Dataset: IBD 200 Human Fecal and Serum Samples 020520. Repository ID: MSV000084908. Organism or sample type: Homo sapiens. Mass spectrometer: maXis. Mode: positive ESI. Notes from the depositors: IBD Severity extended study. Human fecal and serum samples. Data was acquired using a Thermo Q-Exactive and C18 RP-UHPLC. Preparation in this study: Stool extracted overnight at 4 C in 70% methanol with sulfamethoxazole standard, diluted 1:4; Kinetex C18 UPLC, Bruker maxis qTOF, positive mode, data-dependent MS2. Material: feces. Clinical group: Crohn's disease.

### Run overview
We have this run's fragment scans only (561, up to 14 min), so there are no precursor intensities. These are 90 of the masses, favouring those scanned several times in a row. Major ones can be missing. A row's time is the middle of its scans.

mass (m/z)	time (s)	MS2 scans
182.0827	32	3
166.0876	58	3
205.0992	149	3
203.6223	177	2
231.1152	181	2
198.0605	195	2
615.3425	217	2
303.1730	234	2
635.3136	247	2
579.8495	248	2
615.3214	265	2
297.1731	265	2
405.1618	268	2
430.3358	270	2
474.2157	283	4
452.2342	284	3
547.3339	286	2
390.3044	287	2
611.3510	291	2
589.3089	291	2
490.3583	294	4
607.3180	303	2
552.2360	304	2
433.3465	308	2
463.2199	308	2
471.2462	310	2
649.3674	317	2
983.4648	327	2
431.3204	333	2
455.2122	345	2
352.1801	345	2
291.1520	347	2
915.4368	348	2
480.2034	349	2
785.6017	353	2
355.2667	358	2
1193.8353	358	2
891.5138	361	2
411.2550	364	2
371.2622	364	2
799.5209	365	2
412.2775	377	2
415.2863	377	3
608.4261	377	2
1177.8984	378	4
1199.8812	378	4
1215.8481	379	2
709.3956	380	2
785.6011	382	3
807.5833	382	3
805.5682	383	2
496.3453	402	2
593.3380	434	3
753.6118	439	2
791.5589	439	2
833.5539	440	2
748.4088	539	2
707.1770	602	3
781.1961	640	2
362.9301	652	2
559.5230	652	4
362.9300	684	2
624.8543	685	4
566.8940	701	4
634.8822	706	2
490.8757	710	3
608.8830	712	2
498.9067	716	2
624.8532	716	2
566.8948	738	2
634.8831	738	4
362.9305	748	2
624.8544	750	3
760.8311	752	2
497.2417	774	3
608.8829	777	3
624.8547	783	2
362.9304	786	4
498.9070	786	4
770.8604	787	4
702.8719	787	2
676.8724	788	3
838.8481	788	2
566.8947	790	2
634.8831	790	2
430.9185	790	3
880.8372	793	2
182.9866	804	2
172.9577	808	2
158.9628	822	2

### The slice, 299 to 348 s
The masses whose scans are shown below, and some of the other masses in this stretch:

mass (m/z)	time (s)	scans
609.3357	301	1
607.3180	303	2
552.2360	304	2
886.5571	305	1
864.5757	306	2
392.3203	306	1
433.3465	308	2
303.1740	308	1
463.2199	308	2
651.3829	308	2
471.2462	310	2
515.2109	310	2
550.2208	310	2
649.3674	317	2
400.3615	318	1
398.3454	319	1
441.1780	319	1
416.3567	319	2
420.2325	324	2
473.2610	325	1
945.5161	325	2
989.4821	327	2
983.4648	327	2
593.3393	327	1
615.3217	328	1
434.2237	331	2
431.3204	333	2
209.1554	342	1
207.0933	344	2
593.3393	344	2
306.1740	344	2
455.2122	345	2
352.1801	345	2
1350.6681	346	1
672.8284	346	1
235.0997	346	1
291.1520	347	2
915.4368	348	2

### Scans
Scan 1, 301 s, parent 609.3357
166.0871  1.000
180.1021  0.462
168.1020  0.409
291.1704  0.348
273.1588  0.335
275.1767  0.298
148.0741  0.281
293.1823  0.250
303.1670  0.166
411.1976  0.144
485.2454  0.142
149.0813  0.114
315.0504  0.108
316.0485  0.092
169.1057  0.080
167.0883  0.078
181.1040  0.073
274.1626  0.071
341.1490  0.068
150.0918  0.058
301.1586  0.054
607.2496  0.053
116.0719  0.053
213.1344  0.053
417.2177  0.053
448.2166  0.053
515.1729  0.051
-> Ion formula probably C33H45N4O7+. This scan alone may not settle the call.
Candidates for C33H44N4O7 [M+H]+, with the chance of each:
  CCC1=C(C)C(Cc2[nH]c(Cc3[nH]c(CC4NC(=O)C(C)=C4CCO)c(C)c3CCC(=O)O)c(CCC(=O)O)c2C)NC1=O: 0.14
  not listed: 0.86
Peak assignments:
  116.0719 C5H10NO2+
  150.0918 C9H12NO+
  166.0871 C9H12NO2+
  168.1020 C9H14NO2+
  180.1021 C10H14NO2+
  213.1344 C9H17N4O2+
  273.1588 C16H21N2O2+
  291.1704 C16H23N2O3+
  301.1586 C22H21O+
  448.2166 C27H30NO5+
  485.2454 C30H33N2O4+

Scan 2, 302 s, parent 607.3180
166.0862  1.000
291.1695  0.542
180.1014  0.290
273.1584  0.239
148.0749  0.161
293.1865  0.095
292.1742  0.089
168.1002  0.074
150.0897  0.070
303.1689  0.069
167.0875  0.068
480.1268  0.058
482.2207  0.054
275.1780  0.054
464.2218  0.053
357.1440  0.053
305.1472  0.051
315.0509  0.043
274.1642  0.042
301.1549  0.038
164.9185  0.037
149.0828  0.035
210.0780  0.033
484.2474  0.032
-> Ion formula probably C33H43N4O7+.
Peak assignments:
  148.0749 C9H10NO+
  166.0862 C9H12NO2+
  180.1014 C10H14NO2+
  482.2207 C27H32NO7+

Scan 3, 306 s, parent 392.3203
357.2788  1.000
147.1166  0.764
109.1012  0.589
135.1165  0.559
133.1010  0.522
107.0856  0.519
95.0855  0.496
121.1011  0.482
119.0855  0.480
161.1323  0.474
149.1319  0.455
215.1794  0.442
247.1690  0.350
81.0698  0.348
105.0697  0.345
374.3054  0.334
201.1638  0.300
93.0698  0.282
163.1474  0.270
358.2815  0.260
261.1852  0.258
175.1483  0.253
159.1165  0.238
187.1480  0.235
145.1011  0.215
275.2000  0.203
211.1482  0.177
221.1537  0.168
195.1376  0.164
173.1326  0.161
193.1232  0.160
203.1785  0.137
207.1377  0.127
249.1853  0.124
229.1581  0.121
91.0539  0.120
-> [M+H]+ of C24H41NO3; a weak lead is CC(CCC(=O)O)C1CCC2C3C(O)CC4CC(N)CCC4(C)C3CCC12C or something close to it.
Candidates for C24H41NO3 [M+H]+, with the chance of each:
  CC(CCC(=O)O)C1CCC2C3C(O)CC4CC(N)CCC4(C)C3CCC12C: 0.12
  CC(CCC(=O)O)C1CCC2C3CCC4CC(N)CCC4(C)C3CC(O)C12C: 0.08
  not listed: 0.80
Peak assignments:
  81.0698 C6H9+
  91.0539 C7H7+
  93.0698 C7H9+
  95.0855 C7H11+
  105.0697 C8H9+
  107.0856 C8H11+
  109.1012 C8H13+
  119.0855 C9H11+
  121.1011 C9H13+
  133.1010 C10H13+
  135.1165 C10H15+
  145.1011 C11H13+
  147.1166 C11H15+
  149.1319 C11H17+
  159.1165 C12H15+
  161.1323 C12H17+
  163.1474 C12H19+
  173.1326 C13H17+
  175.1483 C13H19+
  187.1480 C14H19+
  193.1232 C12H17O2+
  195.1376 C12H19O2+
  201.1638 C15H21+
  203.1785 C15H23+
  207.1377 C13H19O2+
  211.1482 C16H19+
  215.1794 C16H23+
  221.1537 C14H21O2+
  247.1690 C16H23O2+
  249.1853 C16H25O2+
  261.1852 C17H25O2+
  275.2000 C18H27O2+
  357.2788 C24H37O2+ loss of H2O + NH3
  374.3054 C24H40NO2+ loss of H2O

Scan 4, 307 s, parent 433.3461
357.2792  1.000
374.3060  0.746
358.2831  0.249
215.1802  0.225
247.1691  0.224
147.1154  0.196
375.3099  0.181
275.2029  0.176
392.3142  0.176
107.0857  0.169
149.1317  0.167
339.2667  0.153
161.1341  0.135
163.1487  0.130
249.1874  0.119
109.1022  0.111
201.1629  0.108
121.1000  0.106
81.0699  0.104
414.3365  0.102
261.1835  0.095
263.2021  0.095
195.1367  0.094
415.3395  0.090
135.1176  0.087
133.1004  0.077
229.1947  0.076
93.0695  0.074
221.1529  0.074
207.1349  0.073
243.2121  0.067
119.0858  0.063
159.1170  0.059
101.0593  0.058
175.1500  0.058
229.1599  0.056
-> Ion formula probably C26H45N2O3+. Another ion of the same compound would help confirm this.
Peak assignments:
  81.0699 C6H9+
  93.0695 C7H9+
  101.0593 C5H9O2+
  107.0857 C8H11+
  109.1022 C8H13+
  119.0858 C9H11+
  121.1000 C9H13+
  133.1004 C10H13+
  135.1176 C10H15+
  147.1154 C11H15+
  149.1317 C11H17+
  159.1170 C12H15+
  161.1341 C12H17+
  163.1487 C12H19+
  175.1500 C13H19+
  195.1367 C12H19O2+
  201.1629 C15H21+
  215.1802 C16H23+
  221.1529 C14H21O2+
  229.1599 C16H21O+
  229.1947 C17H25+
  243.2121 C18H27+
  247.1691 C16H23O2+
  249.1874 C16H25O2+
  261.1835 C17H25O2+
  263.2021 C17H27O2+
  275.2029 C18H27O2+
  357.2792 C24H37O2+ loss of C2H8N2O
  374.3060 C24H40NO2+ loss of C2H5NO
  392.3142 C24H42NO3+ loss of C2H3N

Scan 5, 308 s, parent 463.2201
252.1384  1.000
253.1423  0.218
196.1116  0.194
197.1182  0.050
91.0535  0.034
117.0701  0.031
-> [M+H]+ of C28H31ClN2O2, probably desmethyl loperamide, CNC(=O)C(CCN1CCC(O)(c2ccc(Cl)cc2)CC1)(c1ccccc1)c1ccccc1. This scan alone may not settle the call.
Candidates for C28H31ClN2O2 [M+H]+, with the chance of each:
  desmethyl loperamide, CNC(=O)C(CCN1CCC(O)(c2ccc(Cl)cc2)CC1)(c1ccccc1)c1ccccc1: 0.84
  not listed: 0.16
Peak assignments:
  252.1384 C17H18NO+ from *CCC(C(=O)NC)(c1ccccc1)c1ccccc1

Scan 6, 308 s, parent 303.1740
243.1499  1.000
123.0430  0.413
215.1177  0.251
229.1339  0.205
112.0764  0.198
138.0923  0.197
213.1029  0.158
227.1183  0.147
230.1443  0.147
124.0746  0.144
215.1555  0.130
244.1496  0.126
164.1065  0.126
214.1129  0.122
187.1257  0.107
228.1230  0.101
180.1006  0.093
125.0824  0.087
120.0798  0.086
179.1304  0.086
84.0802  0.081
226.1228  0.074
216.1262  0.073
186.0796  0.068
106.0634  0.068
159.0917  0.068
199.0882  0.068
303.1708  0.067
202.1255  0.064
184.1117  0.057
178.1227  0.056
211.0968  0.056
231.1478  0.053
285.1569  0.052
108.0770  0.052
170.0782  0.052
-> Ion formula probably C17H23N2O3+. This scan alone may not settle the call.
Candidates for C17H22N2O3 [M+H]+, with the chance of each:
  CCC1=C(C)C(=O)NC1=Cc1[nH]c(C)c(CCC(=O)O)c1C: 0.13
  CCC1=C(CC)C(=Cc2[nH]cc(CCC(=O)O)c2C)NC1=O: 0.03
  not listed: 0.84
Peak assignments:
  84.0802 C5H10N+
  106.0634 C7H8N+
  112.0764 C6H10NO+
  120.0798 C8H10N+
  123.0430 C7H7O2+
  124.0746 C7H10NO+
  138.0923 C8H12NO+
  159.0917 C10H11N2+
  164.1065 C10H14NO+
  178.1227 C11H16NO+
  180.1006 C10H14NO2+
  184.1117 C13H14N+
  199.0882 C12H11N2O+
  213.1029 C13H13N2O+ loss of C4H10O2
  215.1177 C13H15N2O+ loss of C4H8O2
  215.1555 C14H19N2+ loss of C3H4O3
  226.1228 C15H16NO+ loss of C2H7NO2
  227.1183 C14H15N2O+ loss of C3H8O2
  229.1339 C14H17N2O+ loss of C3H6O2
  243.1499 C15H19N2O+ loss of C2H4O2
  285.1569 C17H21N2O2+ loss of H2O
  303.1708 C17H23N2O3+ precursor

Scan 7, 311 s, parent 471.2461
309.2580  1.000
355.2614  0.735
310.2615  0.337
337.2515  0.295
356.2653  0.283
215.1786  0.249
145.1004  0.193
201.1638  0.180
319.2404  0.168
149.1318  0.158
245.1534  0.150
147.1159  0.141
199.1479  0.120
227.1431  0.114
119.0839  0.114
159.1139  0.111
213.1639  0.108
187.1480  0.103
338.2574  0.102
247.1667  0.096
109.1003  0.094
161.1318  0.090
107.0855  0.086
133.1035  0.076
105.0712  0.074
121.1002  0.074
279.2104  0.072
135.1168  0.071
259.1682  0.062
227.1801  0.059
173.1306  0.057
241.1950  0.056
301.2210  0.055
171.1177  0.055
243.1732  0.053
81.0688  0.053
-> Likely formula C24H38O7S ([M+H]+, ion C24H39O7S+).
Candidates for C24H38O7S [M+H]+, with the chance of each:
  CC(CCC(=O)O)C1CCC2C3CCC4CC(OS(=O)(=O)O)CCC4(C)C3CC(=O)C12C (in silico): 0.13
  not listed: 0.87
Peak assignments:
  81.0688 C6H9+
  105.0712 C8H9+
  107.0855 C8H11+
  109.1003 C8H13+
  119.0839 C9H11+
  121.1002 C9H13+
  133.1035 C7H17S+
  135.1168 C10H15+
  145.1004 C11H13+
  147.1159 C11H15+
  149.1318 C11H17+
  161.1318 C12H17+
  171.1177 C13H15+
  173.1306 C13H17+
  187.1480 C14H19+
  199.1479 C15H19+
  201.1638 C15H21+
  213.1639 C16H21+
  215.1786 C16H23+
  227.1431 C16H19O+
  241.1950 C18H25+
  243.1732 C17H23O+
  245.1534 C16H21O2+
  247.1667 C16H23O2+
  259.1682 C17H23O2+
  279.2104 C21H27+
  301.2210 C17H33O2S+

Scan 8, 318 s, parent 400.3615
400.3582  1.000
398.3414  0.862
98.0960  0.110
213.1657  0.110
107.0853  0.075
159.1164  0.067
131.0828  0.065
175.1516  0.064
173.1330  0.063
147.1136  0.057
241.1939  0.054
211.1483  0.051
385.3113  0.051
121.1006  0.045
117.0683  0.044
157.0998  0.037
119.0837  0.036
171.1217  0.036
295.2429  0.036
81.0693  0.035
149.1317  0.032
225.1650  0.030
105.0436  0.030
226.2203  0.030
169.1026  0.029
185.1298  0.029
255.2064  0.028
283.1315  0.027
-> Ion formula probably C27H46NO+. This scan alone may not settle the call.

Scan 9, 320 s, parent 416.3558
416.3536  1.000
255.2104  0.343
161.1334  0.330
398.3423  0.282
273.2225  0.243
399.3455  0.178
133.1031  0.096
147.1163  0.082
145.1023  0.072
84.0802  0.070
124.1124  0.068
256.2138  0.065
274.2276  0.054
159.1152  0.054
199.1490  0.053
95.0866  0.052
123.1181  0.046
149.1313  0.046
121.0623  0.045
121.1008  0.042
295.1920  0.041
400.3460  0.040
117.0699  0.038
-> [M+H]+ of C27H45NO2, probably Tomatidine, CC1CCC2(NC1)OC1CC3C4CCC5CC(O)CCC5(C)C4CCC3(C)C1C2C.
Candidates for C27H45NO2 [M+H]+, with the chance of each:
  Tomatidine, CC1CCC2(NC1)OC1CC3C4CCC5CC(O)CCC5(C)C4CCC3(C)C1C2C: 0.87
  not listed: 0.13
Peak assignments:
  84.0802 C5H10N+ tetrahydropyridinium (piperidine type)
  95.0866 C7H11+
  117.0699 C9H9+
  121.1008 C9H13+
  123.1181 C9H15+
  124.1124 C8H14N+
  145.1023 C11H13+
  147.1163 C11H15+
  149.1313 C11H17+
  159.1152 C12H15+
  161.1334 C12H17+
  199.1490 C15H19+
  255.2104 C19H27+
  273.2225 C19H29O+
  398.3423 C27H44NO+ loss of H2O
  416.3536 C27H46NO2+ precursor

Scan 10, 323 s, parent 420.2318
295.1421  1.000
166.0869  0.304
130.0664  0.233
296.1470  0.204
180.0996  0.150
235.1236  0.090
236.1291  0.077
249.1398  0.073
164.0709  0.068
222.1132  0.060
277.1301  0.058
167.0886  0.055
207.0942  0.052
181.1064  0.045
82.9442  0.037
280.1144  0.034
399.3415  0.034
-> Ion formula probably C25H30N3O3+.
Peak assignments:
  130.0664 C9H8N+
  164.0709 C9H10NO2+
  166.0869 C9H12NO2+
  180.0996 C10H14NO2+
  222.1132 C12H16NO3+
  235.1236 C16H15N2+
  236.1291 C13H18NO3+
  249.1398 C17H17N2+
  277.1301 C18H17N2O+
  295.1421 C18H19N2O2+

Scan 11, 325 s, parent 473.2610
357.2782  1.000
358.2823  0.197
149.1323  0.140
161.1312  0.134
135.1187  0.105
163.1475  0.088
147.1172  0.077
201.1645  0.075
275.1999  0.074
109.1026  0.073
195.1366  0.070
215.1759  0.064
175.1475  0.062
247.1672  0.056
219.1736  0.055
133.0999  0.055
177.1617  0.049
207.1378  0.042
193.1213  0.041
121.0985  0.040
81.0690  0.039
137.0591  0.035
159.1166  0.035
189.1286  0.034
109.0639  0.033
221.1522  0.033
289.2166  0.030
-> Likely Ursodeoxycholic acid 3-sulfate, CC(CCC(=O)O)C1CCC2C3C(O)CC4CC(OS(=O)(=O)O)CCC4(C)C3CCC12C or a close isomer (C24H40O7S, [M+H]+). Class: Steroids and steroid derivatives.
Peak assignments:
  109.1026 C8H13+
  133.0999 C10H13+
  147.1172 C11H15+
  149.1323 C11H17+
  161.1312 C12H17+
  163.1475 C12H19+
  175.1475 C13H19+
  177.1617 C13H21+
  193.1213 C12H17O2+
  195.1366 C12H19O2+
  201.1645 C15H21+
  207.1378 C13H19O2+
  219.1736 C15H23O+
  247.1672 C16H23O2+
  275.1999 C18H27O2+
  357.2782 C21H41O2S+

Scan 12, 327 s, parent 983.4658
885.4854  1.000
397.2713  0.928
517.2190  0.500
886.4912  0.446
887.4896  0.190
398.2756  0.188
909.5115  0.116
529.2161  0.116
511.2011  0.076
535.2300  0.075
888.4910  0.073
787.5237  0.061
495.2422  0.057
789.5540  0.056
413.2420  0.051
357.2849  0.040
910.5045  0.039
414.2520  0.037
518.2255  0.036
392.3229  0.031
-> Ion formula probably C48H80KO14S2+. Another ion of the same compound would help confirm this.
Peak assignments:
  789.5540 C46H77O10+
  909.5115 C48H77O14S+

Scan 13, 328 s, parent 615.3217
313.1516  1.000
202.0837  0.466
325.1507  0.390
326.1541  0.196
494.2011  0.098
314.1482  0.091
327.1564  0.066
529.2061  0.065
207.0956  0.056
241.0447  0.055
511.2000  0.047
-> [M+Na]+ of C33H44N4O6, probably Urobilinogen, CCC1=C(C)C(Cc2[nH]c(Cc3[nH]c(CC4NC(=O)C(C)=C4CC)c(C)c3CCC(=O)O)c(CCC(=O)O)c2C)NC1=O.
Candidates for C33H44N4O6 [M+Na]+, with the chance of each:
  Urobilinogen, CCC1=C(C)C(Cc2[nH]c(Cc3[nH]c(CC4NC(=O)C(C)=C4CC)c(C)c3CCC(=O)O)c(CCC(=O)O)c2C)NC1=O: 0.71
  CCC1=C(C)C(Cc2[nH]c(Cc3[nH]c(CC4NC(=O)C(CC)=C4C)c(C)c3CCC(=O)O)c(CCC(=O)O)c2C)NC1=O: 0.08
  not listed: 0.21
Peak assignments:
  207.0956 C7H15N2O5+
  529.2061 C27H30N4NaO6+ loss of C6H14

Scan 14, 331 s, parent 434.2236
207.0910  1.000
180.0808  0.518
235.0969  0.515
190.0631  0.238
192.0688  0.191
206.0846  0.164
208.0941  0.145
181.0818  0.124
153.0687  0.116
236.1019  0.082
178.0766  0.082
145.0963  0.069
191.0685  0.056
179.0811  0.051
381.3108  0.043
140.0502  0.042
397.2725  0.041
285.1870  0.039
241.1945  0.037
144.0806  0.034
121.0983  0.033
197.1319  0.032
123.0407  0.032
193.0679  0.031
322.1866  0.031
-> Ion formula probably C24H28N5O3+. This scan alone may not settle the call.
Candidates, with the chance of each:
  Valeryl-4-hydroxyvalsartan, CC(O)CCC(=O)N(Cc1ccc(-c2ccccc2-c2nn[nH]n2)cc1)C(C(=O)O)C(C)C as [M+H-H2O]+: 0.25
  C=CCCC(=O)N(Cc1ccc(-c2ccccc2-c2nn[nH]n2)cc1)C(C(=O)O)C(C)C as [M+H]+: 0.19
  not listed: 0.56
Peak assignments:
  140.0502 C10H6N+
  145.0963 C6H13N2O2+
  153.0687 C12H9+
  179.0811 C9H11N2O2+
  180.0808 C13H10N+
  207.0910 C14H11N2+
  235.0969 C14H11N4+

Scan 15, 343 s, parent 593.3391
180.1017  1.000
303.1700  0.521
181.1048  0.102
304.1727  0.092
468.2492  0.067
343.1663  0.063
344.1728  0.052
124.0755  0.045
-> Ion formula probably C33H45N4O6+. This scan alone may not settle the call.
Candidates for C33H44N4O6 [M+H]+, with the chance of each:
  Urobilinogen, CCC1=C(C)C(Cc2[nH]c(Cc3[nH]c(CC4NC(=O)C(C)=C4CC)c(C)c3CCC(=O)O)c(CCC(=O)O)c2C)NC1=O: 0.43
  CCC1=C(C)C(Cc2[nH]c(Cc3[nH]c(CC4NC(=O)C(CC)=C4C)c(C)c3CCC(=O)O)c(CCC(=O)O)c2C)NC1=O: 0.04
  not listed: 0.53
Peak assignments:
  124.0755 C7H10NO+
  180.1017 C10H14NO2+
  303.1700 C17H23N2O3+

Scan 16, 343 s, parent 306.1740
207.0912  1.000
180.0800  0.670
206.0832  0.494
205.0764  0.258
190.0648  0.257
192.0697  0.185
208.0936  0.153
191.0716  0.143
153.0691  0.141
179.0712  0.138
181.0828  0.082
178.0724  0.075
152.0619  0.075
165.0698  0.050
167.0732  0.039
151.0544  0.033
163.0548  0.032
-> Likely formula C18H19N5 ([M+H]+, ion C18H20N5+). This scan alone may not settle the call.
Peak assignments:
  153.0691 C12H9+
  165.0698 C13H9+
  180.0800 C13H10N+
  190.0648 C14H8N+
  205.0764 C14H9N2+
  207.0912 C14H11N2+ loss of C4H9N3

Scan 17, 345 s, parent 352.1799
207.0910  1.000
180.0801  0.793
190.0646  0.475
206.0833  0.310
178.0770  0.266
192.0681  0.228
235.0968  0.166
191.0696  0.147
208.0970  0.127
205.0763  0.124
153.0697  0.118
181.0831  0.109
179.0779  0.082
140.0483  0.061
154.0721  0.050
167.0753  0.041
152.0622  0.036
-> [M+H]+ of C19H21N5O2; best candidate, uncertain: CC(C)C(NCc1ccc(-c2ccccc2-c2nn[nH]n2)cc1)C(=O)O.
Candidates for C19H21N5O2 [M+H]+, with the chance of each:
  CC(C)C(NCc1ccc(-c2ccccc2-c2nn[nH]n2)cc1)C(=O)O: 0.62
  not listed: 0.38
Peak assignments:
  140.0483 C10H6N+
  153.0697 C12H9+
  180.0801 C13H10N+
  190.0646 C14H8N+
  205.0763 C14H9N2+
  207.0910 C14H11N2+
  235.0968 C14H11N4+

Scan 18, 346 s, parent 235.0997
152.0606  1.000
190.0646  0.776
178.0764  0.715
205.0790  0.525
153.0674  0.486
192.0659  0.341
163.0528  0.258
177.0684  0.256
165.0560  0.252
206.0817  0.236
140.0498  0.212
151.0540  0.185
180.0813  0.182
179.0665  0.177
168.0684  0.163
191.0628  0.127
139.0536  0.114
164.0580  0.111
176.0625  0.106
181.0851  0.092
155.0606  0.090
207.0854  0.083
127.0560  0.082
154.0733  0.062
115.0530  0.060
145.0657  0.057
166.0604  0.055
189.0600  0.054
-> Likely formula C14H10N4 ([M+H]+, ion C14H11N4+).

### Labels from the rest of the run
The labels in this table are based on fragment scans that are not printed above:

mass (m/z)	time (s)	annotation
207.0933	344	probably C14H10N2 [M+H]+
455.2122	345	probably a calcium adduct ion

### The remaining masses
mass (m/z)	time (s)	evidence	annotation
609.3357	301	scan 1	tentatively C33H45N4O7+
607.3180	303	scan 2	tentatively C33H43N4O7+
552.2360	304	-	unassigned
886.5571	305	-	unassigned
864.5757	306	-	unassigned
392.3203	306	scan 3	tentatively CC(CCC(=O)O)C1CCC2C3C(O)CC4CC(N)CCC4(C)C3CCC12C or an isomer, C24H41NO3 [M+H]+
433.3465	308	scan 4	tentatively C26H45N2O3+
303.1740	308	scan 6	tentatively C17H23N2O3+
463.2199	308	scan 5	likely desmethyl loperamide, C28H31ClN2O2 [M+H]+
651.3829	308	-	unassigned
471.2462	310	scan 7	probably C24H38O7S [M+H]+
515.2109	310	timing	probably [M+2Na-H]+ of the molecule that gives 471.2462 (C24H38O7S)
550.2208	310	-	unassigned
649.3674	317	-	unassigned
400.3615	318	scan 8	tentatively C27H46NO+
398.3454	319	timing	probably [M+H-H2O]+ of the molecule that gives 416.3567 (likely Tomatidine)
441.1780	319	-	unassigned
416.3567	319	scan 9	likely Tomatidine, C27H45NO2 [M+H]+
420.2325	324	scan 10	tentatively C25H30N3O3+
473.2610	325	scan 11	likely Ursodeoxycholic acid 3-sulfate or an isomer, C24H40O7S [M+H]+
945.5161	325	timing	probably [2M+H]+ of the molecule that gives 473.2610 (likely Ursodeoxycholic acid 3-sulfate or an isomer)
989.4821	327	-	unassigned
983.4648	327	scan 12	tentatively C48H80KO14S2+
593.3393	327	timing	probably [M+H]+ of the molecule that gives 615.3217 (likely Urobilinogen)
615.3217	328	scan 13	likely Urobilinogen, C33H44N4O6 [M+Na]+
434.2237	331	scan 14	tentatively C24H28N5O3+
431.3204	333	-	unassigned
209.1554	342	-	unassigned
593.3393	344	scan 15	tentatively C33H45N4O6+
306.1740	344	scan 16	probably C18H19N5 [M+H]+
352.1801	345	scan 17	tentatively CC(C)C(NCc1ccc(-c2ccccc2-c2nn[nH]n2)cc1)C(=O)O, C19H21N5O2 [M+H]+
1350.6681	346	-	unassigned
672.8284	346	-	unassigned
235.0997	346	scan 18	probably C14H10N4 [M+H]+
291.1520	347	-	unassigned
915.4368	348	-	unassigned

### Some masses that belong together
- At 310 s, 2 masses probably come from one molecule, C24H38O7S: 471.2462 [M+H]+ and 515.2109 [M+2Na-H]+.
- At 319 s, 2 masses probably come from one molecule, likely Tomatidine (C27H45NO2): 416.3567 [M+H]+ and 398.3454 [M+H-H2O]+.
- At 325 s, 2 masses probably come from one molecule, likely Ursodeoxycholic acid 3-sulfate or an isomer (C24H40O7S): 473.2610 [M+H]+ and 945.5161 [2M+H]+.
- At 328 s, 2 masses probably come from one molecule, likely Urobilinogen (C33H44N4O6): 615.3217 [M+Na]+ and 593.3393 [M+H]+.